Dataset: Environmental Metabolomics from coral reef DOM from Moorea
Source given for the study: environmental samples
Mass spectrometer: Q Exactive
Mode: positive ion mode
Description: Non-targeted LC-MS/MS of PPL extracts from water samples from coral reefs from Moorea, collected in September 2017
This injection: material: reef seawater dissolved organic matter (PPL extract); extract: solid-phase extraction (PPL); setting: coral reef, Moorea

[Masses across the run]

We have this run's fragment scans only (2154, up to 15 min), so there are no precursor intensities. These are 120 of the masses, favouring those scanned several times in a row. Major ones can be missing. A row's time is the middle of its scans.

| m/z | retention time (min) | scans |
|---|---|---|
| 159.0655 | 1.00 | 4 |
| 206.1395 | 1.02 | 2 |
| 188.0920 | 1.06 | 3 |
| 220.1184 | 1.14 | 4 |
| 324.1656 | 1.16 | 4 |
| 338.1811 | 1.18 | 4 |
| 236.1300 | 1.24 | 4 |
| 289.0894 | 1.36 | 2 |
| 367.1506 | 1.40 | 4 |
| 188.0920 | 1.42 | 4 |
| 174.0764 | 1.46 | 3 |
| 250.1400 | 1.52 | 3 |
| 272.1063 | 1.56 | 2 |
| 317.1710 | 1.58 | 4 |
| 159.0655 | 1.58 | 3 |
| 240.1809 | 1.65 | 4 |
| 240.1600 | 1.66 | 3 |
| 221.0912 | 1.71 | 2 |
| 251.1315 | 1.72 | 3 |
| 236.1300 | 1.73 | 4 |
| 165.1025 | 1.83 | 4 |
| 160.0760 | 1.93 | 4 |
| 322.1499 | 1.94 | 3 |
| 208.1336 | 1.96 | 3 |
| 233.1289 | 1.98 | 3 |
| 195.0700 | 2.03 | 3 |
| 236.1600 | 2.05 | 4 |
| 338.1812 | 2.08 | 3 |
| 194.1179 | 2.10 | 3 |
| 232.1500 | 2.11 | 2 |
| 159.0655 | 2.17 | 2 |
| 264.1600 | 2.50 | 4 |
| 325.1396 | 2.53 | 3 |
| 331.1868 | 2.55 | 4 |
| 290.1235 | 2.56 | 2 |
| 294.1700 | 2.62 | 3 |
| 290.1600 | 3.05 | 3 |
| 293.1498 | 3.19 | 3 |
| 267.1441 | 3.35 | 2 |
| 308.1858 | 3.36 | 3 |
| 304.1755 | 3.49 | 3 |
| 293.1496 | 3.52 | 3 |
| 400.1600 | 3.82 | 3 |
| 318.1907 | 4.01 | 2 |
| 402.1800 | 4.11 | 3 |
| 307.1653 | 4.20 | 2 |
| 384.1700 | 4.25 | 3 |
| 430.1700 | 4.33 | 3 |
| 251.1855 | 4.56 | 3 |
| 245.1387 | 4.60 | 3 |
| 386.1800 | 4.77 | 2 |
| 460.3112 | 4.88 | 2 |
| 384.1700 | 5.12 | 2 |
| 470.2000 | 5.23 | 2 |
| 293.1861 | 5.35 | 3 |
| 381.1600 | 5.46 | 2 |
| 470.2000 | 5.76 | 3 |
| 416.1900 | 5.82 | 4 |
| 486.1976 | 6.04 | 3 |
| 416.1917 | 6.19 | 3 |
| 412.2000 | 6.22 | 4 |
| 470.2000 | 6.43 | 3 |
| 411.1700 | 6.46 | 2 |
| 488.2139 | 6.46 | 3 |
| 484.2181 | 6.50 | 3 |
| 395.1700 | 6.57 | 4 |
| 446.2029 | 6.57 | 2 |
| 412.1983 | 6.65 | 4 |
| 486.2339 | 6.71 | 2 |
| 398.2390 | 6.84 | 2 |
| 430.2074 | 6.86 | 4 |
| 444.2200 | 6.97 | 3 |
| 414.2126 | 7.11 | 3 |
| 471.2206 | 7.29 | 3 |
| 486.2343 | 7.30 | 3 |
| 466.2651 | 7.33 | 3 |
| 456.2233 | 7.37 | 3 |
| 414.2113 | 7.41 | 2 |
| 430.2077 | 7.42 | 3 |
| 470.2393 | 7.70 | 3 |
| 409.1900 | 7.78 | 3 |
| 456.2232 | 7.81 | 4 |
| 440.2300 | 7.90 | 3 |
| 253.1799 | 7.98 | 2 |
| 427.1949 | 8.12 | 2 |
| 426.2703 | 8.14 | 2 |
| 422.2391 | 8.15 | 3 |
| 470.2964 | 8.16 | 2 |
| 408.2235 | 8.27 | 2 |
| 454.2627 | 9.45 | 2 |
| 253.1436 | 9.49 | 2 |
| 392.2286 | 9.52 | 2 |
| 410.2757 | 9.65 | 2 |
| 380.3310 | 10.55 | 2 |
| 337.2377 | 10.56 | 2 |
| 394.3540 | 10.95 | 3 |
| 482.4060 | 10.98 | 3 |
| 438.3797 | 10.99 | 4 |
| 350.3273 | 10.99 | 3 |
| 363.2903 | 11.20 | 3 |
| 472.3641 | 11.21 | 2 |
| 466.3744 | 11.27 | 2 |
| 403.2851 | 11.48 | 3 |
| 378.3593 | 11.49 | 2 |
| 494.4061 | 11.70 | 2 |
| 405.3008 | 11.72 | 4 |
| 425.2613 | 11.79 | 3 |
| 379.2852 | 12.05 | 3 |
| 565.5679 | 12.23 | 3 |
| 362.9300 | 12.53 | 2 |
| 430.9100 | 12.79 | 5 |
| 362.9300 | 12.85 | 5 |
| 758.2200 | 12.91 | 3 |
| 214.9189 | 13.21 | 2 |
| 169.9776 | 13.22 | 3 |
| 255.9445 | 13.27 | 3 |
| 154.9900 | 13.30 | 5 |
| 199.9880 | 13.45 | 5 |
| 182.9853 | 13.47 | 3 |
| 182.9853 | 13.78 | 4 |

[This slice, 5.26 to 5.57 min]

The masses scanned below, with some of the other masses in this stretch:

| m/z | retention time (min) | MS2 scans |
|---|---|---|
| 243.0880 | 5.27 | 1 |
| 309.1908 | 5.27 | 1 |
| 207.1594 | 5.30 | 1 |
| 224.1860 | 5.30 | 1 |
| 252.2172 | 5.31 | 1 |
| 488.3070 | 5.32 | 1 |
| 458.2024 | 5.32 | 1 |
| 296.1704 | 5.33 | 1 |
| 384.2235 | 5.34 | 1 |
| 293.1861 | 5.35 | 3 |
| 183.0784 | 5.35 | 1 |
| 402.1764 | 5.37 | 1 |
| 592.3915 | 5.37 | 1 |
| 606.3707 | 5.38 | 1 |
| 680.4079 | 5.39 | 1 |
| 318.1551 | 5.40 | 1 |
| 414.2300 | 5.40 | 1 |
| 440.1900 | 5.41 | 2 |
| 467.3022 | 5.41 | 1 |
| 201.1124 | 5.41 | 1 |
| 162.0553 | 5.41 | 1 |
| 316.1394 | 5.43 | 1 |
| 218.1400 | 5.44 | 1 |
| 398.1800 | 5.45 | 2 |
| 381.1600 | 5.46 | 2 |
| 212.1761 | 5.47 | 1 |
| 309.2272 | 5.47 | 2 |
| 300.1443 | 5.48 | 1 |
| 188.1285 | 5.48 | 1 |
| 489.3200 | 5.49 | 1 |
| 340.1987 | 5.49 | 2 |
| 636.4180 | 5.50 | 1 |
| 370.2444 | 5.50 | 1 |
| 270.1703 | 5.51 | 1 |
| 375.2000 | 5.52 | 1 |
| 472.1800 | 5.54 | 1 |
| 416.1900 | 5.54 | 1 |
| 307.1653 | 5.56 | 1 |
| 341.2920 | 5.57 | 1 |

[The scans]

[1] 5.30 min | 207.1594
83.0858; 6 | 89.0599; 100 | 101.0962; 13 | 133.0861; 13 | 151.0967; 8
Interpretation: The ion is C10H23O4+. Estimated probability 1.00. Class: Organooxygen compounds.
Annotated peaks:
- 83.0858 C6H11+
- 89.0599 C4H9O2+
- 101.0962 C6H13O+
- 133.0861 C6H13O3+ (C4H10O lost)
- 151.0967 C6H15O4+ (C4H8 lost)

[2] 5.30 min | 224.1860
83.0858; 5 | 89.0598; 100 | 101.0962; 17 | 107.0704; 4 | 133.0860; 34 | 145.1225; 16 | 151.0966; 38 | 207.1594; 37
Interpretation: Best structure, with high confidence: Triethylene glycol monobutyl ether, CCCCOCCOCCOCCO (C10H22O4, [M+NH4]+). Estimated probability 0.96. Class: Organooxygen compounds.
Annotated peaks:
- 83.0858 C6H11+
- 89.0598 C4H9O2+ from *CCOCCO
- 101.0962 C6H13O+ from *CCOCCCC
- 145.1225 C8H17O2+ from *CCOCCOCCCC
- 151.0966 C6H15O4+ from *OCCOCCOCCO
- 207.1594 C10H23O4+ (NH3 lost)
Chance of each structure for C10H22O4 [M+NH4]+:
- Triethylene glycol monobutyl ether, CCCCOCCOCCOCCO 0.96
- not listed 0.04

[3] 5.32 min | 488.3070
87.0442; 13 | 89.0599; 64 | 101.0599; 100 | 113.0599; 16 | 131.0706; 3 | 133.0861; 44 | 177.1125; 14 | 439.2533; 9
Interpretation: Ion C21H46NO11+, likely [M+NH4]+ of C21H42O11; structure open. Estimated probability 0.96.
Annotated peaks:
- 87.0442 C4H7O2+
- 89.0599 C4H9O2+
- 101.0599 C5H9O2+
- 113.0599 C6H9O2+
- 133.0861 C6H13O3+
- 177.1125 C8H17O4+
- 439.2533 C20H39O10+

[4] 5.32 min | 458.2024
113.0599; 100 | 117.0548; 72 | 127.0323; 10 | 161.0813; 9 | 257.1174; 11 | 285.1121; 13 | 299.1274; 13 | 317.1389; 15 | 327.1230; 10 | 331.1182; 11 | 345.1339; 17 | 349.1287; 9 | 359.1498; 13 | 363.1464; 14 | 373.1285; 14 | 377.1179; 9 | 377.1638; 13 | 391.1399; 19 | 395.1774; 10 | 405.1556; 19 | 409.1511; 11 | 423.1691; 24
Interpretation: Ion C21H32NO10+, likely [M+NH4]+ of C21H28O10; structure open. Estimated probability 0.92.
Annotated peaks:
- 113.0599 C6H9O2+
- 117.0548 C5H9O3+
- 161.0813 C7H13O4+
- 299.1274 C18H19O4+
- 317.1389 C18H21O5+
- 327.1230 C19H19O5+
- 331.1182 C18H19O6+
- 345.1339 C19H21O6+
- 349.1287 C18H21O7+
- 359.1498 C20H23O6+
- 373.1285 C20H21O7+
- 391.1399 C20H23O8+
- 405.1556 C21H25O8+ (2 H2O + NH3 lost)
- 409.1511 C20H25O9+

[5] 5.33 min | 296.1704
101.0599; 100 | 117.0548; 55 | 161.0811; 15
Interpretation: Ion C12H26NO7+, likely [M+NH4]+ of C12H22O7; structure open. Estimated probability 0.94.
Annotated peaks:
- 101.0599 C5H9O2+
- 117.0548 C5H9O3+
- 161.0811 C7H13O4+

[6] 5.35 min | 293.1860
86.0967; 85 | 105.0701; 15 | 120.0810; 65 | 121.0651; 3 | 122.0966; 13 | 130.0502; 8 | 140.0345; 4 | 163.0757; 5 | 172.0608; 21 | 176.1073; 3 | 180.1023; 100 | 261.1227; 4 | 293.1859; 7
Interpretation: Tentatively COC(=O)C(Cc1ccccc1)NC(=O)C(N)CC(C)C or a related isomer (C16H24N2O3, [M+H]+). Estimated probability 0.51. Class: Carboxylic acids and derivatives.
Annotated peaks:
- 86.0967 C5H12N+
- 105.0701 C8H9+
- 120.0810 C8H10N+
- 122.0966 C8H12N+
- 130.0502 C5H8NO3+
- 140.0345 C6H6NO3+
- 163.0757 C10H11O2+
- 180.1023 C10H14NO2+
- 293.1859 C16H25N2O3+ precursor
Chance of each structure for C16H24N2O3 [M+H]+:
- COC(=O)C(Cc1ccccc1)NC(=O)C(N)CC(C)C 0.27
- not listed 0.73

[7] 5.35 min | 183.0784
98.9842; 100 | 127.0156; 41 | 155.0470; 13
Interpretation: Best structure, with high confidence: Triethyl phosphate, CCOP(=O)(OCC)OCC (C6H15O4P, [M+H]+). Estimated probability 0.98. Class: Organic phosphoric acids and derivatives.
Annotated peaks:
- 98.9842 H4O4P+ (C6H12 lost)
- 127.0156 C2H8O4P+ (C4H8 lost)
- 155.0470 C4H12O4P+ (C2H4 lost)
Chance of each structure for C6H15O4P [M+H]+:
- Triethyl phosphate, CCOP(=O)(OCC)OCC 0.98
- not listed 0.02

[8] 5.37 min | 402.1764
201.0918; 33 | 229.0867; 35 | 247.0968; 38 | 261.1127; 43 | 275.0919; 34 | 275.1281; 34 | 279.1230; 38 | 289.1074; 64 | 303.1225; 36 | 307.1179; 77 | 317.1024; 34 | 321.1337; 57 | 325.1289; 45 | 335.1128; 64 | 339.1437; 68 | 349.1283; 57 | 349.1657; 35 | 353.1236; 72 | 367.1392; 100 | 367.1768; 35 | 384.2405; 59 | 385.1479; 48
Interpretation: The ion is C18H28NO9+. Estimated probability 1.00.
Annotated peaks:
- 201.0918 C13H13O2+
- 261.1127 C15H17O4+
- 275.0919 C15H15O5+
- 275.1281 C16H19O4+
- 279.1230 C15H19O5+
- 289.1074 C16H17O5+
- 303.1225 C17H19O5+
- 307.1179 C16H19O6+
- 317.1024 C17H17O6+
- 321.1337 C17H21O6+
- 325.1289 C16H21O7+ (C2H7NO2 lost)
- 335.1128 C17H19O7+
- 339.1437 C17H23O7+ (CH5NO2 lost)
- 349.1283 C18H21O7+ (2 H2O + NH3 lost)
- 353.1236 C17H21O8+
- 367.1392 C18H23O8+ (H2O + NH3 lost)

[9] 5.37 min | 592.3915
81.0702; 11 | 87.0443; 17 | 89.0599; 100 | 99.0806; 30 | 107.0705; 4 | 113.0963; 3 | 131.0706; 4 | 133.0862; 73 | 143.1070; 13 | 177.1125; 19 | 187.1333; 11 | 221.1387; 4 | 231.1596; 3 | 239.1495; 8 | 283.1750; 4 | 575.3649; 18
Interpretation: Ion C26H58NO13+, likely [M+NH4]+ of C26H54O13; structure open. Estimated probability 0.99. Class: Organooxygen compounds.
Annotated peaks:
- 81.0702 C6H9+
- 87.0443 C4H7O2+
- 89.0599 C4H9O2+
- 99.0806 C6H11O+
- 107.0705 C4H11O3+
- 133.0862 C6H13O3+
- 143.1070 C8H15O2+
- 177.1125 C8H17O4+
- 187.1333 C10H19O3+
- 239.1495 C10H23O6+
- 575.3649 C26H55O13+ (NH3 lost)

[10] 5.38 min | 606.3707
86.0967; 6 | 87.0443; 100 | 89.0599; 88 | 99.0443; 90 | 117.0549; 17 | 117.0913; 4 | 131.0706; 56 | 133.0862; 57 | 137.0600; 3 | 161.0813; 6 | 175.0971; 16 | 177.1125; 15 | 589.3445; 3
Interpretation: Ion C26H56NO14+, likely [M+NH4]+ of C26H52O14; structure open. Estimated probability 0.99.
Annotated peaks:
- 87.0443 C4H7O2+
- 89.0599 C4H9O2+
- 99.0443 C5H7O2+
- 117.0549 C5H9O3+
- 131.0706 C6H11O3+
- 133.0862 C6H13O3+
- 161.0813 C7H13O4+
- 175.0971 C8H15O4+
- 177.1125 C8H17O4+
Chance of each structure for C26H52O14 [M+NH4]+:
- COC(=O)CCOCCOCCOCCOCCOCCOCCOCCOCCOCCOCCOCCO 0.47
- not listed 0.53

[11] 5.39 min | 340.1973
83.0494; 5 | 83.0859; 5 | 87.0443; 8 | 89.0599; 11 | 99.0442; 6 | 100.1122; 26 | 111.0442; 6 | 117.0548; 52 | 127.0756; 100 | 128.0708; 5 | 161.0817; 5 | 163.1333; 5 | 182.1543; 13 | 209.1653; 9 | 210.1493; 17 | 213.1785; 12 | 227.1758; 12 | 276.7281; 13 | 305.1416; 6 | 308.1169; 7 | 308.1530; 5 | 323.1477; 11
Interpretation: The ion is C14H30NO8+. Estimated probability 0.91.
Annotated peaks:
- 83.0494 C5H7O+
- 83.0859 C6H11+
- 87.0443 C4H7O2+
- 89.0599 C4H9O2+
- 99.0442 C5H7O2+
- 111.0442 C6H7O2+
- 117.0548 C5H9O3+
- 127.0756 C7H11O2+
- 161.0817 C7H13O4+
- 163.1333 C8H19O3+
- 182.1543 C11H20NO+
- 210.1493 C12H20NO2+

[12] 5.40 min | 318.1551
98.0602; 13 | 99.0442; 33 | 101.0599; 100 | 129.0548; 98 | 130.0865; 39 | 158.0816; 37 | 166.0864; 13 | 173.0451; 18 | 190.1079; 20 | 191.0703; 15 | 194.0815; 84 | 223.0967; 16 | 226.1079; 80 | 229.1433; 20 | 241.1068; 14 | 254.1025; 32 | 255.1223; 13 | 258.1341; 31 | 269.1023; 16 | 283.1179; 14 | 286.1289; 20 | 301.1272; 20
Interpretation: The ion is C14H24NO7+. Estimated probability 1.00.
Annotated peaks:
- 98.0602 C5H8NO+
- 99.0442 C5H7O2+
- 101.0599 C5H9O2+
- 129.0548 C6H9O3+
- 130.0865 C6H12NO2+
- 158.0816 C7H12NO3+
- 166.0864 C9H12NO2+
- 173.0451 C7H9O5+
- 190.1079 C8H16NO4+
- 191.0703 C11H11O3+
- 223.0967 C12H15O4+
- 226.1079 C11H16NO4+ (C3H8O3 lost)
- 229.1433 C12H21O4+ (C2H3NO3 lost)
- 241.1068 C12H17O5+ (C2H7NO2 lost)
- 254.1025 C12H16NO5+
- 255.1223 C13H19O5+ (CH5NO2 lost)
- 258.1341 C12H20NO5+ (C2H4O2 lost)
- 269.1023 C13H17O6+
- 283.1179 C14H19O6+ (H2O + NH3 lost)
- 286.1289 C13H20NO6+ (CH4O lost)

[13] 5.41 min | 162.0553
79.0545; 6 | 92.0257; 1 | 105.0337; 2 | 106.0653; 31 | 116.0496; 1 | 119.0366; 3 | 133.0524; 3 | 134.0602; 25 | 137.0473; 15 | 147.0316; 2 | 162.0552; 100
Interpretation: The ion is C9H8NO2+. Estimated probability 1.00.
Annotated peaks:
- 79.0545 C6H7+ (C3HNO2 lost)
- 105.0337 C7H5O+ (C2H3NO lost)
- 106.0653 C7H8N+ (C2O2 lost)
- 134.0602 C8H8NO+ (CO lost)
- 137.0473 C7H7NO2+•
- 162.0552 C9H8NO2+ precursor
Chance of each structure for C9H7NO2 [M+H]+:
- 1-Methylisatin, CN1C(=O)C(=O)c2ccccc21 0.41
- Cn1c2occc2c2ccoc21 0.03
- not listed 0.56

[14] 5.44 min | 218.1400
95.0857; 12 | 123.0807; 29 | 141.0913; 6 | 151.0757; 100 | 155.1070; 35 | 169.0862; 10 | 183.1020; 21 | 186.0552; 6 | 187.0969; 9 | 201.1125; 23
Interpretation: Ion C10H20NO4+, likely [M+NH4]+ of C10H16O4; structure open. Estimated probability 1.00.
Annotated peaks:
- 95.0857 C7H11+
- 123.0807 C8H11O+
- 141.0913 C8H13O2+ (C2H7NO2 lost)
- 151.0757 C9H11O2+
- 155.1070 C9H15O2+ (CH5NO2 lost)
- 169.0862 C9H13O3+
- 183.1020 C10H15O3+ (H2O + NH3 lost)
- 187.0969 C9H15O4+ (CH5N lost)
- 201.1125 C10H17O4+ (NH3 lost)
Chance of each structure for C10H16O4 [M+NH4]+:
- methyl 5-(5-oxooxolan-2-yl)pentanoate, COC(=O)CCCCC1CCC(=O)O1 0.08
- methyl 4-[(3R,5R)-5-methyl-2-oxooxolan-3-yl]butanoate, COC(=O)CCCC1CC(C)OC1=O 0.07
- methyl 3-(2,2-dimethyl-5-oxooxolan-3-yl)propanoate, COC(=O)CCC1CC(=O)OC1(C)C 0.06
- not listed 0.79

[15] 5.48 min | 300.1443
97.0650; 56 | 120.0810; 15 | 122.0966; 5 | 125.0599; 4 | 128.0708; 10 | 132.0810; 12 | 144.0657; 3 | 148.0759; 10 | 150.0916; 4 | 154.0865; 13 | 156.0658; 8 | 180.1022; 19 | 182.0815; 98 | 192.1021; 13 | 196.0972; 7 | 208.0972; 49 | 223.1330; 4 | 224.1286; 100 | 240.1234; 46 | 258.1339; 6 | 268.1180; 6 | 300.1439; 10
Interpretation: Best ion formula, uncertain: C14H22NO6+. Estimated probability 0.86.
Annotated peaks:
- 97.0650 C6H9O+
- 120.0810 C8H10N+
- 122.0966 C8H12N+
- 125.0599 C7H9O2+
- 128.0708 C6H10NO2+
- 132.0810 C9H10N+
- 148.0759 C9H10NO+
- 154.0865 C8H12NO2+
- 156.0658 C7H10NO3+
- 180.1022 C10H14NO2+
- 182.0815 C9H12NO3+
- 192.1021 C11H14NO2+
- 196.0972 C10H14NO3+
- 208.0972 C11H14NO3+ (C3H8O3 lost)
- 223.1330 C13H19O3+ (CH3NO3 lost)
- 224.1286 C12H18NO3+ (C2H4O3 lost)
- 240.1234 C12H18NO4+ (C2H4O2 lost)
- 258.1339 C12H20NO5+ (C2H2O lost)
- 268.1180 C13H18NO5+ (CH4O lost)
- 300.1439 C14H22NO6+ precursor

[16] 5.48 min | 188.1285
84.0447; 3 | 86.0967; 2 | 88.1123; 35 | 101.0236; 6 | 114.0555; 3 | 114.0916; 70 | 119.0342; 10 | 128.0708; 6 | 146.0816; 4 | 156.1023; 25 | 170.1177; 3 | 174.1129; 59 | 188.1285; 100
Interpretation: Ion C9H18NO3+, likely [M+H]+ of C9H17NO3; structure open. Estimated probability 0.93.
Annotated peaks:
- 84.0447 C4H6NO+
- 88.1123 C5H14N+
- 101.0236 C4H5O3+ (C5H13N lost)
- 114.0916 C6H12NO+ (C3H6O2 lost)
- 128.0708 C6H10NO2+ (C3H8O lost)
- 146.0816 C6H12NO3+ (C3H6 lost)
- 156.1023 C8H14NO2+ (CH4O lost)
- 170.1177 C9H16NO2+ (H2O lost)
- 174.1129 C8H16NO3+ (CH2 lost)
- 188.1285 C9H18NO3+ precursor
Chance of each structure for C9H17NO3 [M+H]+:
- methyl 3-(3-methylbutylamino)-3-oxopropanoate, COC(=O)CC(=O)NCCC(C)C 0.11
- not listed 0.89

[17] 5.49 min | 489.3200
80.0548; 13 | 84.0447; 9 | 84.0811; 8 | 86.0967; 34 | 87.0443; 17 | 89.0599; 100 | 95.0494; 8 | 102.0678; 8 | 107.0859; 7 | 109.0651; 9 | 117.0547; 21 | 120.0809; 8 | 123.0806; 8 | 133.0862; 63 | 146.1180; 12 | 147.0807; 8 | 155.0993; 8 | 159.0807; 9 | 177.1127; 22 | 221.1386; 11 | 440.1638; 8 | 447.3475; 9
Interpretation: Low-mass fragments fit 146.1180 C7H16NO2+, 133.0862 C6H13O3+, 123.0806 C8H11O+, 120.0809 C8H10N+, 117.0547 C5H9O3+, 109.0651 C7H9O+, 107.0859 C8H11+, 95.0494 C6H7O+, 89.0599 C4H9O2+, 87.0443 C4H7O2+, 86.0967 C5H12N+, 84.0811 C5H10N+, 84.0447 C4H6NO+. Commonly read as 133.0862 (polyethylene glycol unit), 89.0599 (polyethylene glycol unit), 86.0967 (leucine or isoleucine immonium), though other structures fit.

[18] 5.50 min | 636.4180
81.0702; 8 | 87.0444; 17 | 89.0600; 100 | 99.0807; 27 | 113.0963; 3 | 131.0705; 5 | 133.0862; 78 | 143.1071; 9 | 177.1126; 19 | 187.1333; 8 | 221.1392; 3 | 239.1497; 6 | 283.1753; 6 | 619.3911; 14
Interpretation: Ion C28H62NO14+, likely [M+NH4]+ of C28H58O14; structure open. Estimated probability 0.99.
Annotated peaks:
- 81.0702 C6H9+
- 87.0444 C4H7O2+
- 89.0600 C4H9O2+
- 99.0807 C6H11O+
- 131.0705 C6H11O3+
- 133.0862 C6H13O3+
- 143.1071 C8H15O2+
- 177.1126 C8H17O4+
- 187.1333 C10H19O3+
- 239.1497 C10H23O6+
- 283.1753 C12H27O7+
- 619.3911 C28H59O14+ (NH3 lost)

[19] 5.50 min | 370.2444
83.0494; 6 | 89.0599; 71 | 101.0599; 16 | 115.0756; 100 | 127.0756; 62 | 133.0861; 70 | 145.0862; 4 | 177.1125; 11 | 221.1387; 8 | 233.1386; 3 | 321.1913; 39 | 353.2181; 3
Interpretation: Ion C16H36NO8+, likely [M+NH4]+ of C16H32O8; structure open. Estimated probability 0.99.
Annotated peaks:
- 83.0494 C5H7O+
- 89.0599 C4H9O2+
- 101.0599 C5H9O2+
- 115.0756 C6H11O2+
- 127.0756 C7H11O2+
- 133.0861 C6H13O3+
- 145.0862 C7H13O3+
- 177.1125 C8H17O4+
- 221.1387 C10H21O5+
- 321.1913 C15H29O7+

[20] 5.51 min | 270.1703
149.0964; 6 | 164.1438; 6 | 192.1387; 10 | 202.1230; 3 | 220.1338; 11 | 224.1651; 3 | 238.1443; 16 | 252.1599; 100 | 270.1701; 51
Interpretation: Ion C14H24NO4+, likely [M+H]+ of C14H23NO4; structure open. Estimated probability 0.74.
Annotated peaks:
- 149.0964 C10H13O+
- 164.1438 C11H18N+
- 192.1387 C12H18NO+ (C2H6O3 lost)
- 220.1338 C13H18NO2+
- 238.1443 C13H20NO3+ (CH4O lost)
- 252.1599 C14H22NO3+ (H2O lost)
- 270.1701 C14H24NO4+ precursor

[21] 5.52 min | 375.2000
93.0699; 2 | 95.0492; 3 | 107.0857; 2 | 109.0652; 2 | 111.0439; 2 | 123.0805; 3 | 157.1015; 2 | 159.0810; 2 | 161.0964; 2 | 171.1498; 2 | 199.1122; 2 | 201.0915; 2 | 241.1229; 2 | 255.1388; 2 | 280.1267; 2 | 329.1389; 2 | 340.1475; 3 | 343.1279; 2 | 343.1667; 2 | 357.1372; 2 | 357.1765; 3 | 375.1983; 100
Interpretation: Appears at about the same time as scan 19, and together they fit one molecule, C16H32O8, as [M+NH4]+ there and [M+Na]+ here. Without that clue: Best ion formula, uncertain: C22H31O3S+. A better scan would help confirm this. Estimated probability 0.72.
Annotated peaks:
- 93.0699 C7H9+
- 95.0492 C6H7O+
- 107.0857 C8H11+
- 109.0652 C7H9O+
- 111.0439 C6H7O2+
- 123.0805 C8H11O+
- 157.1015 C12H13+
- 159.0810 C11H11O+
- 161.0964 C11H13O+
- 199.1122 C14H15O+
- 201.0915 C13H13O2+
- 241.1229 C16H17O2+
- 255.1388 C17H19O2+
- 375.1983 C22H31O3S+ precursor
Chance of each structure for C22H30O3S [M+H]+:
- 7 -thiospironolactone, CC12CCC(=O)C=C1CC(S)C1C2CCC2(C)C1CCC21CCC(=O)O1 0.32
- not listed 0.68

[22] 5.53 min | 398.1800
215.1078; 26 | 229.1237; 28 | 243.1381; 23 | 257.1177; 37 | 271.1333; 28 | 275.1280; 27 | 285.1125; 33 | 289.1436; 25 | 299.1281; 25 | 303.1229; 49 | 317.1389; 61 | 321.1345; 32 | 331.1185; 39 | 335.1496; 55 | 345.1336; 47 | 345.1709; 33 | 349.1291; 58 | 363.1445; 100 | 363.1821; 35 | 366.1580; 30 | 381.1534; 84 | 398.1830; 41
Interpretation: Ion C19H28NO8+, likely [M+NH4]+ of C19H24O8; structure open. Estimated probability 0.95.
Annotated peaks:
- 215.1078 C14H15O2+
- 243.1381 C16H19O2+
- 257.1177 C16H17O3+
- 271.1333 C17H19O3+
- 275.1280 C16H19O4+
- 285.1125 C17H17O4+
- 289.1436 C17H21O4+
- 299.1281 C18H19O4+
- 303.1229 C17H19O5+
- 317.1389 C18H21O5+
- 321.1345 C17H21O6+ (C2H7NO2 lost)
- 331.1185 C18H19O6+
- 335.1496 C18H23O6+ (CH5NO2 lost)
- 345.1336 C19H21O6+ (2 H2O + NH3 lost)
- 349.1291 C18H21O7+
- 363.1445 C19H23O7+ (H2O + NH3 lost)
- 398.1830 C19H28NO8+ precursor

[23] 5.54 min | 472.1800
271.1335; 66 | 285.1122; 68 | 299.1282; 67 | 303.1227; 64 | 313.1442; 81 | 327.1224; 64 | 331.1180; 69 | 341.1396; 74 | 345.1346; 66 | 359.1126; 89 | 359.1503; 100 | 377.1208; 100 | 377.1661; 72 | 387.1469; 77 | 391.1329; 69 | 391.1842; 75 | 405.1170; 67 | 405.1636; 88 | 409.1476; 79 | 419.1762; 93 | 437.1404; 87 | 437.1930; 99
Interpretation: The ion is C21H30NO11+.

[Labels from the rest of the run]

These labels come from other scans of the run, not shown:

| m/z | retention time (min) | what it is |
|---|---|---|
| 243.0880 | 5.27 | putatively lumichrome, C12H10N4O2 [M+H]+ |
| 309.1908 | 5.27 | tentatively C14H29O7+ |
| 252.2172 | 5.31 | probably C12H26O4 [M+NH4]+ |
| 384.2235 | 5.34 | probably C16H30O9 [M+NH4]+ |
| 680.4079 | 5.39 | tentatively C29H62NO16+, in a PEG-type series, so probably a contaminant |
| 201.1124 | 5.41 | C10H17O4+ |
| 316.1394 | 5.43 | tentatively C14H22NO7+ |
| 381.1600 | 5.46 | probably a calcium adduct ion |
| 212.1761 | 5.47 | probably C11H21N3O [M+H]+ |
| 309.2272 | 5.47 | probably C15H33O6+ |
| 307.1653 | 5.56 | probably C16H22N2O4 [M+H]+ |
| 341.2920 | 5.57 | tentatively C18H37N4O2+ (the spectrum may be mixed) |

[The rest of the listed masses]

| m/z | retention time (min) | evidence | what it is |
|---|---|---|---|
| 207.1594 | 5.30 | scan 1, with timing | probably [M+H]+ of the molecule that gives 224.1860 (Triethylene glycol monobutyl ether), usually a lab contaminant |
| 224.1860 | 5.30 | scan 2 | Triethylene glycol monobutyl ether, C10H22O4 [M+NH4]+, usually a lab contaminant |
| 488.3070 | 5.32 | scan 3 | probably C21H42O11 [M+NH4]+, in a PEG-type series, so probably a contaminant |
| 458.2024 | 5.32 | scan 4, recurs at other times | probably C21H28O10 [M+NH4]+ (perhaps background, or a peak's tail) |
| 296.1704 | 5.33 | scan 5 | probably C12H22O7 [M+NH4]+ |
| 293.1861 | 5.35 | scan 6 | tentatively COC(=O)C(Cc1ccccc1)NC(=O)C(N)CC(C)C or an isomer, C16H24N2O3 [M+H]+ |
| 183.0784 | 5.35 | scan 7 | Triethyl phosphate, C6H15O4P [M+H]+, usually a lab contaminant |
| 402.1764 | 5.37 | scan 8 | C18H28NO9+ |
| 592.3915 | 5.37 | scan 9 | probably C26H54O13 [M+NH4]+, in a PEG-type series, so probably a contaminant |
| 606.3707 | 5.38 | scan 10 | probably C26H52O14 [M+NH4]+, in a PEG-type series, so probably a contaminant |
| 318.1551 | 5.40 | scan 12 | C14H24NO7+ |
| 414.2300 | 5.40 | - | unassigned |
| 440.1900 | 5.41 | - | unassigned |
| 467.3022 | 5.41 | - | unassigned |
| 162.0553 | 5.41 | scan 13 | C9H8NO2+ |
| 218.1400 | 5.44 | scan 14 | probably C10H16O4 [M+NH4]+ |
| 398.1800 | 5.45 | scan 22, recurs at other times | probably C19H24O8 [M+NH4]+ (perhaps background, or a peak's tail) |
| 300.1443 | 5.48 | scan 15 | tentatively C14H22NO6+ |
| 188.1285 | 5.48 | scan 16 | probably C9H17NO3 [M+H]+ |
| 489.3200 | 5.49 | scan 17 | unassigned |
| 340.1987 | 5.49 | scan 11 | C14H30NO8+ |
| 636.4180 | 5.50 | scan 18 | probably C28H58O14 [M+NH4]+, in a PEG-type series, so probably a contaminant |
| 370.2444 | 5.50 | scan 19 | probably C16H32O8 [M+NH4]+, in a PEG-type series, so probably a contaminant |
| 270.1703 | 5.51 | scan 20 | probably C14H23NO4 [M+H]+ |
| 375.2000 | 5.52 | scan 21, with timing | tentatively C22H31O3S+, though it may just be [M+Na]+ of the molecule that gives 370.2444 (C16H32O8) |
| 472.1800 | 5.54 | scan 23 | probably C21H30NO11+ |
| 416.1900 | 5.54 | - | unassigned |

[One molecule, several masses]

- At 5.30 min, 2 masses probably come from one molecule, Triethylene glycol monobutyl ether (C10H22O4), usually a lab contaminant: 224.1860 [M+NH4]+ and 207.1594 [M+H]+.